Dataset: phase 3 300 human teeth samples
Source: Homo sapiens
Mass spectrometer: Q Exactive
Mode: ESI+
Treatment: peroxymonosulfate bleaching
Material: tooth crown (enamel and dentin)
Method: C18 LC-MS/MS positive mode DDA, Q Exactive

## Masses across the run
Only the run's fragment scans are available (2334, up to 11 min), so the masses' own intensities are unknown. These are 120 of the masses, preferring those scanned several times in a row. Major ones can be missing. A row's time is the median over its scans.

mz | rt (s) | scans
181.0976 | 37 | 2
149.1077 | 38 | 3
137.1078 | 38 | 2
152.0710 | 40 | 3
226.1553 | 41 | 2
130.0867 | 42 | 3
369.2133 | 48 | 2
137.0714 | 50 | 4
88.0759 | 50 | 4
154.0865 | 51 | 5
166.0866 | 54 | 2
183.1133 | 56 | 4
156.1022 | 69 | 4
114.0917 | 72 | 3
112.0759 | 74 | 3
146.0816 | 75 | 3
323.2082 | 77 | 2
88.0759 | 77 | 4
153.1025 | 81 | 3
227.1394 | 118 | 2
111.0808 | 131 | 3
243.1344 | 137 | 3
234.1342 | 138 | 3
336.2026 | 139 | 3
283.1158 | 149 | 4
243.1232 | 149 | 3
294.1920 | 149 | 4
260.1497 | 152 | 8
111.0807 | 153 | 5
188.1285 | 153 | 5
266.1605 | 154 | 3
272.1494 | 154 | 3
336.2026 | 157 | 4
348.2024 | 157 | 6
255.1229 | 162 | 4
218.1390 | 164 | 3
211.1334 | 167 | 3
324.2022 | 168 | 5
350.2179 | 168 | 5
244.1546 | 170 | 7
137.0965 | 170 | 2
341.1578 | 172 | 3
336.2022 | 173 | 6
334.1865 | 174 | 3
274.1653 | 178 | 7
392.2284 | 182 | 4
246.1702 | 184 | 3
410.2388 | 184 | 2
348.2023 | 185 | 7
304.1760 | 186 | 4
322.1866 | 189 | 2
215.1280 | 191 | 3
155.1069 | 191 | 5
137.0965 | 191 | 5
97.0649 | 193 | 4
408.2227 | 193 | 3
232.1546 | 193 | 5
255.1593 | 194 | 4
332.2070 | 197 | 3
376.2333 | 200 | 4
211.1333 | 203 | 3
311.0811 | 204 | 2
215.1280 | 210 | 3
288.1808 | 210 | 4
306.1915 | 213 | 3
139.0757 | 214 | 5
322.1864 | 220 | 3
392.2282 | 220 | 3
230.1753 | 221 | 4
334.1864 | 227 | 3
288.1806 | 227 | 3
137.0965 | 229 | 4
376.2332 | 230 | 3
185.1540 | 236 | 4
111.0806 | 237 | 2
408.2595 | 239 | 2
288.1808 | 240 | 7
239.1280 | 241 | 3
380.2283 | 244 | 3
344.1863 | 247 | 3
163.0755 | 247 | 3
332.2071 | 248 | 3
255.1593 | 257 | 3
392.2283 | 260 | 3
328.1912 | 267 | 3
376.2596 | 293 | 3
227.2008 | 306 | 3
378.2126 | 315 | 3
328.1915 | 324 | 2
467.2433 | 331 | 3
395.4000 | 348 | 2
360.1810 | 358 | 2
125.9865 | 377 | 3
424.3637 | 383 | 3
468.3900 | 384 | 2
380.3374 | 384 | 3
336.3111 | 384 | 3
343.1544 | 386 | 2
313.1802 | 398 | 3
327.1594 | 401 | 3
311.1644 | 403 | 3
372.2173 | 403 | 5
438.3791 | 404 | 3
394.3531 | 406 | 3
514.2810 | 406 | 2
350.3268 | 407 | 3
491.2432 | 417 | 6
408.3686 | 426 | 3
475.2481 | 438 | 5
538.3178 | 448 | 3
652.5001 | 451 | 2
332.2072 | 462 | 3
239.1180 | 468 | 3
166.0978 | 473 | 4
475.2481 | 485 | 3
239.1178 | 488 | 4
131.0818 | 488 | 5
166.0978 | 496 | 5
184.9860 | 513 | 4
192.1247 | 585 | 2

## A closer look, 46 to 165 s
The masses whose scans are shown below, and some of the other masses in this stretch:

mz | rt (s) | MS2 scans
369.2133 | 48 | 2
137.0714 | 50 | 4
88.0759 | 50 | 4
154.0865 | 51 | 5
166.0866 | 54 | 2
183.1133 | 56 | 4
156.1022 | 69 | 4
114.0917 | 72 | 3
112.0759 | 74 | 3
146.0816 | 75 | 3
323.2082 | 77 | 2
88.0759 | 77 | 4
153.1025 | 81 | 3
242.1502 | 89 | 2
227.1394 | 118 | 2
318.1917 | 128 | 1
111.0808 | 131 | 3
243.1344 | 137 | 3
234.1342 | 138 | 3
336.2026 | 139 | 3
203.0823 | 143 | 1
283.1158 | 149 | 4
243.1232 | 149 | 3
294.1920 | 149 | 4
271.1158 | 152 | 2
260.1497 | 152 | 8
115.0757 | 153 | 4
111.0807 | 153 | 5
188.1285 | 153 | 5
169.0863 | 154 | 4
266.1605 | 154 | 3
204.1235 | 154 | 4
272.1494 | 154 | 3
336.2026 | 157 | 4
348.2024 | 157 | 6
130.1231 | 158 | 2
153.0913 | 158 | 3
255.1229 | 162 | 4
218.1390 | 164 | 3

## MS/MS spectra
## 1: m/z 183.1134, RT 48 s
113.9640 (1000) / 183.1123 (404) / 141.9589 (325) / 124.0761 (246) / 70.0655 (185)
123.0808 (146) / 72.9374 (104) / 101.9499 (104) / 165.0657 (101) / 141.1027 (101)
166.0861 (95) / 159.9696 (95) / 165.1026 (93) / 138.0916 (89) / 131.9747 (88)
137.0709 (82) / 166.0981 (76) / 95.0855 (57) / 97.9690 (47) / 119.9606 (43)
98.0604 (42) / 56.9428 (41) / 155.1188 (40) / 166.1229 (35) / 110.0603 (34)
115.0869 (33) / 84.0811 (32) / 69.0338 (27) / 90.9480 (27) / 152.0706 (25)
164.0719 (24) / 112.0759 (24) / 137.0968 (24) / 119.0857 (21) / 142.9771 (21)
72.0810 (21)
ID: Best ion formula, uncertain: C9H15N2O2+. This scan alone may not settle the call. Some main peaks are unassigned, so the spectrum may be mixed.

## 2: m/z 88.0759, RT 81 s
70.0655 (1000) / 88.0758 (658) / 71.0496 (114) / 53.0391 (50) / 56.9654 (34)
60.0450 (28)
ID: Likely formula C4H9NO ([M+H]+, ion C4H10NO+). This scan alone may not settle the call. (p = 0.89).
Fragment ions:
- 53.0391 C4H5+ loss of H2O + NH3
- 70.0655 C4H8N+ loss of H2O
- 71.0496 C4H7O+ loss of NH3
- 88.0758 C4H10NO+ precursor
Possible structures for C4H9NO [M+H]+ (probability):
- 12% 3-iminobutan-2-ol, CC(=N)C(C)O
- 7% 4-iminobutan-2-ol, CC(O)CC=N
- 5% 4-iminobutan-1-ol, N=CCCCO
- 76% none of these

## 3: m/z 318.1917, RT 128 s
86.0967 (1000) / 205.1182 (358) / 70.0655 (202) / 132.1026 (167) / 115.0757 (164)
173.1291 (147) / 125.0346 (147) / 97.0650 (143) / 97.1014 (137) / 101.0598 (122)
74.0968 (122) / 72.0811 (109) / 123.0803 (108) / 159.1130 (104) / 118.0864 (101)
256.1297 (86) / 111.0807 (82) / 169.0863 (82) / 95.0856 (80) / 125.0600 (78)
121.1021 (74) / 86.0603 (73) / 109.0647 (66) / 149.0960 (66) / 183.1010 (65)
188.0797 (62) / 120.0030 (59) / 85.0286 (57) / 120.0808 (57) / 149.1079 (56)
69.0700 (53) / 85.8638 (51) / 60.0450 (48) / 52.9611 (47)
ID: Best ion formula, uncertain: C15H28NO6+. Another ion of the same compound would help confirm this. (p = 0.76).
Fragment ions:
- 60.0450 C2H6NO+
- 69.0700 C5H9+
- 70.0655 C4H8N+
- 72.0811 C4H10N+
- 74.0968 C4H12N+
- 85.0286 C4H5O2+
- 86.0603 C4H8NO+
- 86.0967 C5H12N+
- 95.0856 C7H11+
- 97.0650 C6H9O+
- 97.1014 C7H13+
- 101.0598 C5H9O2+
- 109.0647 C7H9O+
- 111.0807 C7H11O+
- 115.0757 C6H11O2+
- 118.0864 C5H12NO2+
- 120.0808 C8H10N+
- 121.1021 C9H13+
- 125.0600 C7H9O2+
- 132.1026 C6H14NO2+
- 149.0960 C10H13O+
- 169.0863 C9H13O3+

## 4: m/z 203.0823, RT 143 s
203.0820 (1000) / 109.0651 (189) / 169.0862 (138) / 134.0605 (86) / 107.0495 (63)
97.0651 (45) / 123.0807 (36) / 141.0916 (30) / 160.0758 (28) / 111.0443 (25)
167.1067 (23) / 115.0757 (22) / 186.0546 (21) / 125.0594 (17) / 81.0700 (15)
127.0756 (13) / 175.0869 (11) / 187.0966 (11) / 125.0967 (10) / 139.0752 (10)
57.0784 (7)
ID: Best ion formula, uncertain: C11H11N2O2+. (p = 0.63).
Fragment ions:
- 107.0495 C7H7O+ loss of C4H4N2O
- 109.0651 C7H9O+ loss of C4H2N2O
- 111.0443 C6H7O2+ loss of C5H4N2
- 125.0594 C7H9O2+ loss of C4H2N2
- 134.0605 C8H8NO+ loss of C3H3NO
- 160.0758 C10H10NO+ loss of HNCO
- 175.0869 C10H11N2O+ loss of CO
- 186.0546 C11H8NO2+ loss of NH3
- 203.0820 C11H11N2O2+ precursor
Possible structures for C11H10N2O2 [M+H]+ (probability):
- 39% 4-[(4-hydroxyphenyl)methylidene]-2-methyl-1H-imidazol-5-one, CC1=NC(=Cc2ccc(O)cc2)C(=O)N1
- 61% none of these

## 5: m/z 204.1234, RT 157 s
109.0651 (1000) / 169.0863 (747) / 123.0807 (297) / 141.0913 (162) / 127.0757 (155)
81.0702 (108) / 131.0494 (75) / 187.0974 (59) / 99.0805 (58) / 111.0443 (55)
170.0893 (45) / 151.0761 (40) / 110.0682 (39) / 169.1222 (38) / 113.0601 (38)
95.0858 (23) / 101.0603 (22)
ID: The ion is C9H18NO4+. (p = 1.00). Class: Lactones.
Fragment ions:
- 81.0702 C6H9+
- 99.0805 C6H11O+
- 109.0651 C7H9O+
- 111.0443 C6H7O2+
- 127.0757 C7H11O2+ loss of C2H7NO2
- 141.0913 C8H13O2+ loss of CH5NO2
- 169.0863 C9H13O3+ loss of H2O + NH3
- 187.0974 C9H15O4+ loss of NH3

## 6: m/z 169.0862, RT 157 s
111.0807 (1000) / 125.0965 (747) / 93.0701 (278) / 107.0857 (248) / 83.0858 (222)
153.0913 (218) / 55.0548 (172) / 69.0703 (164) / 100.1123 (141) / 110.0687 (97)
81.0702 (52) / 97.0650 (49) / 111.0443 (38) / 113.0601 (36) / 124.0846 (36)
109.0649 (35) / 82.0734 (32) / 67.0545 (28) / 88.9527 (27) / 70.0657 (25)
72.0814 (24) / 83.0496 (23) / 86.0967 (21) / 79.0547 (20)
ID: The ion is C9H13O3+. (p = 1.00).
Fragment ions:
- 55.0548 C4H7+
- 69.0703 C5H9+
- 81.0702 C6H9+ loss of C3H4O3
- 83.0858 C6H11+ loss of C3H2O3
- 93.0701 C7H9+ loss of C2H4O3
- 97.0650 C6H9O+ loss of C3H4O2
- 107.0857 C8H11+ loss of CH2O3
- 111.0807 C7H11O+ loss of C2H2O2
- 125.0965 C8H13O+ loss of CO2

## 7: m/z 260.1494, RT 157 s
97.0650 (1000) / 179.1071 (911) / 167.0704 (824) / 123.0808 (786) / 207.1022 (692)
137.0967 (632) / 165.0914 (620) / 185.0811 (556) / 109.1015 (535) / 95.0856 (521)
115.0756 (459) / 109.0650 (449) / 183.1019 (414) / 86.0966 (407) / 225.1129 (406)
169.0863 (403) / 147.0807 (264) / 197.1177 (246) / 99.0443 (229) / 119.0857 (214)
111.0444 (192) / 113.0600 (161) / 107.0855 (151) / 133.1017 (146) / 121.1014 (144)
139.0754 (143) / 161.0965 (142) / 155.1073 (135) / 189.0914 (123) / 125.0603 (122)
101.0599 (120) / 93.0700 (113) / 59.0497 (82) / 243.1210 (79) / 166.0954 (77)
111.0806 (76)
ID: The ion is C12H22NO5+. (p = 1.00).
Fragment ions:
- 59.0497 C3H7O+
- 93.0700 C7H9+
- 95.0856 C7H11+
- 97.0650 C6H9O+
- 99.0443 C5H7O2+
- 101.0599 C5H9O2+
- 107.0855 C8H11+
- 109.0650 C7H9O+
- 109.1015 C8H13+
- 111.0444 C6H7O2+
- 111.0806 C7H11O+
- 113.0600 C6H9O2+
- 115.0756 C6H11O2+
- 119.0857 C9H11+
- 121.1014 C9H13+
- 125.0603 C7H9O2+
- 133.1017 C10H13+
- 137.0967 C9H13O+
- 139.0754 C8H11O2+
- 147.0807 C10H11O+
- 155.1073 C9H15O2+
- 161.0965 C11H13O+
- 165.0914 C10H13O2+
- 167.0704 C9H11O3+
- 169.0863 C9H13O3+ loss of C3H9NO2
- 179.1071 C11H15O2+
- 183.1019 C10H15O3+ loss of C2H7NO2
- 185.0811 C9H13O4+ loss of C3H9NO
- 189.0914 C12H13O2+
- 197.1177 C11H17O3+ loss of CH5NO2
- 207.1022 C12H15O3+ loss of 2 H2O + NH3
- 225.1129 C12H17O4+ loss of H2O + NH3

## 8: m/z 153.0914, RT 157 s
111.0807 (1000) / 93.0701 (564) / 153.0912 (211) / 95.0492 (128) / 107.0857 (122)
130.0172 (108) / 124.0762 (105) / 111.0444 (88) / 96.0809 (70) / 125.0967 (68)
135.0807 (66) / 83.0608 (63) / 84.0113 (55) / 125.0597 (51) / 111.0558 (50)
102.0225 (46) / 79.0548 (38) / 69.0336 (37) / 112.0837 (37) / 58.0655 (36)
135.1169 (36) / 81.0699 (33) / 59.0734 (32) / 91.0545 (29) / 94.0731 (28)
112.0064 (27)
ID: The ion is C9H13O2+. (p = 0.99).
Fragment ions:
- 93.0701 C7H9+ loss of C2H4O2
- 95.0492 C6H7O+ loss of C3H6O
- 107.0857 C8H11+ loss of CH2O2
- 111.0444 C6H7O2+ loss of C3H6
- 111.0807 C7H11O+ loss of C2H2O
- 125.0597 C7H9O2+ loss of C2H4
- 125.0967 C8H13O+ loss of CO
- 135.0807 C9H11O+ loss of H2O
- 153.0912 C9H13O2+ precursor

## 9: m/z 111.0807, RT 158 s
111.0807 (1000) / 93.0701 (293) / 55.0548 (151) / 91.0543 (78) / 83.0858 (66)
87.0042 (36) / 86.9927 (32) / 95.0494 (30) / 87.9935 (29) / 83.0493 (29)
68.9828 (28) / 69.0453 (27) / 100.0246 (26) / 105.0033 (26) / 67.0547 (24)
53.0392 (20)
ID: The ion is C7H11O+. (p = 1.00).
Fragment ions:
- 53.0392 C4H5+ loss of C3H6O
- 55.0548 C4H7+ loss of C3H4O
- 67.0547 C5H7+ loss of C2H4O
- 83.0493 C5H7O+ loss of C2H4
- 83.0858 C6H11+ loss of CO
- 93.0701 C7H9+ loss of H2O
- 95.0494 C6H7O+ loss of CH4
- 111.0807 C7H11O+ precursor

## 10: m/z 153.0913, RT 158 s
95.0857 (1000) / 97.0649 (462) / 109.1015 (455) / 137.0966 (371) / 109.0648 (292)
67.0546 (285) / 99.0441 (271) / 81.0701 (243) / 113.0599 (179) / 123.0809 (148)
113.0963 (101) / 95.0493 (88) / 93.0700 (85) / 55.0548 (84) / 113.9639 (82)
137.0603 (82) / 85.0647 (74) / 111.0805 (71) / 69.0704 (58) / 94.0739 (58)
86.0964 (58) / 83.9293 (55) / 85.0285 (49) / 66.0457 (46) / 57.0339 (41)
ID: The ion is C9H13O2+. (p = 1.00).
Fragment ions:
- 55.0548 C4H7+ loss of C5H6O2
- 57.0339 C3H5O+ loss of C6H8O
- 67.0546 C5H7+ loss of C4H6O2
- 69.0704 C5H9+ loss of C4H4O2
- 81.0701 C6H9+ loss of C3H4O2
- 85.0285 C4H5O2+ loss of C5H8
- 85.0647 C5H9O+ loss of C4H4O
- 93.0700 C7H9+ loss of C2H4O2
- 95.0493 C6H7O+ loss of C3H6O
- 95.0857 C7H11+ loss of C2H2O2
- 97.0649 C6H9O+ loss of C3H4O
- 99.0441 C5H7O2+ loss of C4H6
- 109.0648 C7H9O+ loss of C2H4O
- 109.1015 C8H13+ loss of CO2
- 111.0805 C7H11O+ loss of C2H2O
- 113.0599 C6H9O2+ loss of C3H4
- 137.0603 C8H9O2+ loss of CH4

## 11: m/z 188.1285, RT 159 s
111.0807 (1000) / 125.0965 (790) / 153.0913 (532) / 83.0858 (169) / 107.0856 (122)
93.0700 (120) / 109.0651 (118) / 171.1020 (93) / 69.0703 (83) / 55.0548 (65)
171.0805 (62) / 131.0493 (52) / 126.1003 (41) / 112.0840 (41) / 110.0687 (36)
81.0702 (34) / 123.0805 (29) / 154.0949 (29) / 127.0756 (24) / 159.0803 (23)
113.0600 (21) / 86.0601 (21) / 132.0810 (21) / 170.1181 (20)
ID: The ion is C9H18NO3+. (p = 1.00). Class: Lactones.
Fragment ions:
- 55.0548 C4H7+
- 69.0703 C5H9+
- 83.0858 C6H11+
- 93.0700 C7H9+
- 107.0856 C8H11+
- 109.0651 C7H9O+
- 111.0807 C7H11O+ loss of C2H7NO2
- 125.0965 C8H13O+ loss of CH5NO2
- 153.0913 C9H13O2+ loss of H2O + NH3
- 171.1020 C9H15O3+ loss of NH3

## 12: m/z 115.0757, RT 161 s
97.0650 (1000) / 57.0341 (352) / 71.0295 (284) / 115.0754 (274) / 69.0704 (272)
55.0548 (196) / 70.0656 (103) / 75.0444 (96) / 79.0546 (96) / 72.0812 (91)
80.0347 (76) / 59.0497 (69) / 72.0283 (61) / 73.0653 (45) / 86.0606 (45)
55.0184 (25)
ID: Formula only (level 4): ion C6H11O2+; adduct uncertain.
Fragment ions:
- 55.0548 C4H7+ loss of C2H4O2
- 57.0341 C3H5O+ loss of C3H6O
- 59.0497 C3H7O+ loss of C3H4O
- 69.0704 C5H9+ loss of CH2O2
- 73.0653 C4H9O+ loss of C2H2O
- 75.0444 C3H7O2+ loss of C3H4
- 79.0546 C6H7+ loss of 2 H2O
- 97.0650 C6H9O+ loss of H2O
- 115.0754 C6H11O2+ precursor

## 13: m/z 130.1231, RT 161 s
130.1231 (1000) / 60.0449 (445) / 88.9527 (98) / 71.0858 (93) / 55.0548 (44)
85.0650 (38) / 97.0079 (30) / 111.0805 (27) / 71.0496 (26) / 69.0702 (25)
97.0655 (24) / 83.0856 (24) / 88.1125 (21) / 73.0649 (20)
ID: Likely formula C7H15NO ([M+H]+, ion C7H16NO+). (p = 0.93).
Fragment ions:
- 55.0548 C4H7+ loss of C3H9NO
- 60.0449 C2H6NO+ loss of C5H10
- 69.0702 C5H9+ loss of C2H7NO
- 71.0496 C4H7O+ loss of C3H9N
- 71.0858 C5H11+ loss of C2H5NO
- 73.0649 C4H9O+ loss of C3H7N
- 83.0856 C6H11+ loss of CH5NO
- 85.0650 C5H9O+ loss of C2H7N
- 88.1125 C5H14N+ loss of C2H2O
- 130.1231 C7H16NO+ precursor
Possible structures for C7H15NO [M+H]+ (probability):
- 7% N-pentylacetamide, CCCCCNC(C)=O
- 4% N-(3-Methylbutyl)acetamide, CC(=O)NCCC(C)C
- 89% none of these

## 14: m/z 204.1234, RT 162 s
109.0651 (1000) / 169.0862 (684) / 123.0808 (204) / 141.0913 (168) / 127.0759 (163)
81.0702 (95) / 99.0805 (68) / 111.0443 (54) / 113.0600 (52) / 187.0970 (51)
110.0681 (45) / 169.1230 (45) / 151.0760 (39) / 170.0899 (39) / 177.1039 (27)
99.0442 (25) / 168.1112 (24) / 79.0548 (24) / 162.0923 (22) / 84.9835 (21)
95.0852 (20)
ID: The ion is C9H18NO4+. (p = 1.00). Class: Lactones.
Fragment ions:
- 81.0702 C6H9+
- 99.0805 C6H11O+
- 109.0651 C7H9O+
- 111.0443 C6H7O2+
- 113.0600 C6H9O2+ loss of C3H9NO2
- 127.0759 C7H11O2+ loss of C2H7NO2
- 141.0913 C8H13O2+ loss of CH5NO2
- 169.0862 C9H13O3+ loss of H2O + NH3
- 187.0970 C9H15O4+ loss of NH3

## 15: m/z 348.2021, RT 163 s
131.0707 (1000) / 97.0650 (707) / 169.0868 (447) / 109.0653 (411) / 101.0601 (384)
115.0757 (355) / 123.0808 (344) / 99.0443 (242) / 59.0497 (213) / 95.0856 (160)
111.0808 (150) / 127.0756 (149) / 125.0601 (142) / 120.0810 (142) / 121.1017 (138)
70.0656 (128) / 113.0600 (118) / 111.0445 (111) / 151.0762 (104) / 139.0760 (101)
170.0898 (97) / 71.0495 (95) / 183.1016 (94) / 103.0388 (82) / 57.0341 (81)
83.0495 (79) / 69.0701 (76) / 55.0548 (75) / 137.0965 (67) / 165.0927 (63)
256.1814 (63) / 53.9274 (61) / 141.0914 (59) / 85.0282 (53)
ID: Best ion formula, uncertain: C16H30NO7+. (p = 0.89).
Fragment ions:
- 55.0548 C4H7+
- 57.0341 C3H5O+
- 59.0497 C3H7O+
- 69.0701 C5H9+
- 71.0495 C4H7O+
- 83.0495 C5H7O+
- 85.0282 C4H5O2+
- 95.0856 C7H11+
- 97.0650 C6H9O+
- 99.0443 C5H7O2+
- 101.0601 C5H9O2+
- 103.0388 C4H7O3+
- 109.0653 C7H9O+
- 111.0445 C6H7O2+
- 111.0808 C7H11O+
- 113.0600 C6H9O2+
- 115.0757 C6H11O2+
- 121.1017 C9H13+
- 125.0601 C7H9O2+
- 127.0756 C7H11O2+
- 131.0707 C6H11O3+
- 137.0965 C9H13O+
- 139.0760 C8H11O2+
- 141.0914 C8H13O2+
- 151.0762 C9H11O2+
- 169.0868 C9H13O3+
- 183.1016 C10H15O3+

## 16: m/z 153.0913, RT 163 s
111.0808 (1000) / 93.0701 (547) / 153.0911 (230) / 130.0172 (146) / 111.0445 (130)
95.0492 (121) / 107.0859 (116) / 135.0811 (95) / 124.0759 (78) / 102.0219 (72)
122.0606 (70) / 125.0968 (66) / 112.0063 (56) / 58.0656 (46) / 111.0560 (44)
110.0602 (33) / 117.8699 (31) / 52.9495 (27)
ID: The ion is C9H13O2+. (p = 0.99).
Fragment ions:
- 93.0701 C7H9+ loss of C2H4O2
- 95.0492 C6H7O+ loss of C3H6O
- 107.0859 C8H11+ loss of CH2O2
- 111.0445 C6H7O2+ loss of C3H6
- 111.0808 C7H11O+ loss of C2H2O
- 125.0968 C8H13O+ loss of CO
- 135.0811 C9H11O+ loss of H2O
- 153.0911 C9H13O2+ precursor

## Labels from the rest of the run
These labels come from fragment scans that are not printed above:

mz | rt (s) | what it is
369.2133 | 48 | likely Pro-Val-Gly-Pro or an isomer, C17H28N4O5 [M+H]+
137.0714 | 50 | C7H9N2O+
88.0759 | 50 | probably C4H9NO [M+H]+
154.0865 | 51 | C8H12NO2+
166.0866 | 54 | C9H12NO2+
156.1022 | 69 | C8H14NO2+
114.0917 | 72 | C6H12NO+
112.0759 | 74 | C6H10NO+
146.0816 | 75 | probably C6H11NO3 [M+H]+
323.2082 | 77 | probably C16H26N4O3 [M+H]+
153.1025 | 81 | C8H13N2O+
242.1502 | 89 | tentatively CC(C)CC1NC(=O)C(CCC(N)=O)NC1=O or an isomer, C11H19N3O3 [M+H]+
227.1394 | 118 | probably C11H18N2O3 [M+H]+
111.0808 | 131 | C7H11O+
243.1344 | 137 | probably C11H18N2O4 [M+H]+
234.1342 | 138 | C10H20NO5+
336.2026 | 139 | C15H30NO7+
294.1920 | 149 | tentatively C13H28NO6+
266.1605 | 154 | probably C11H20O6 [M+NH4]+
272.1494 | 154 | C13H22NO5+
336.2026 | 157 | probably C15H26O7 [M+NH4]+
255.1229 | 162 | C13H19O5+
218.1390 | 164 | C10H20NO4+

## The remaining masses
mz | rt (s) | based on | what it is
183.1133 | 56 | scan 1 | tentatively C9H15N2O2+ (the spectrum may be mixed)
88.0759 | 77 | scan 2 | probably C4H9NO [M+H]+
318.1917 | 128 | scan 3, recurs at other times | tentatively C15H28NO6+ (perhaps background, or a peak's tail)
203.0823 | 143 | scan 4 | tentatively C11H11N2O2+
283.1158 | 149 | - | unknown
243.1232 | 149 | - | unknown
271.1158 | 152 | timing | probably [M+Na]+ of the molecule that gives 266.1605 (C11H20O6)
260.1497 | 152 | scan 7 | C12H22NO5+
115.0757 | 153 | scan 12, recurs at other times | C6H11O2+ (perhaps background, or a peak's tail)
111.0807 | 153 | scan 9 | C7H11O+
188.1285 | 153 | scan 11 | C9H18NO3+
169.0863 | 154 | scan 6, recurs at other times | C9H13O3+ (perhaps background, or a peak's tail)
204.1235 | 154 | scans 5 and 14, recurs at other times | C9H18NO4+ (perhaps background, or a peak's tail)
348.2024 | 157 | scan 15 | tentatively C16H30NO7+
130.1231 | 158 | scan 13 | probably C7H15NO [M+H]+
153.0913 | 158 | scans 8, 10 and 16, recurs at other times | C9H13O2+ (perhaps background, or a peak's tail)

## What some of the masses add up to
- At 154 s, 2 masses probably come from one molecule, C11H20O6: 266.1605 [M+NH4]+ and 271.1158 [M+Na]+.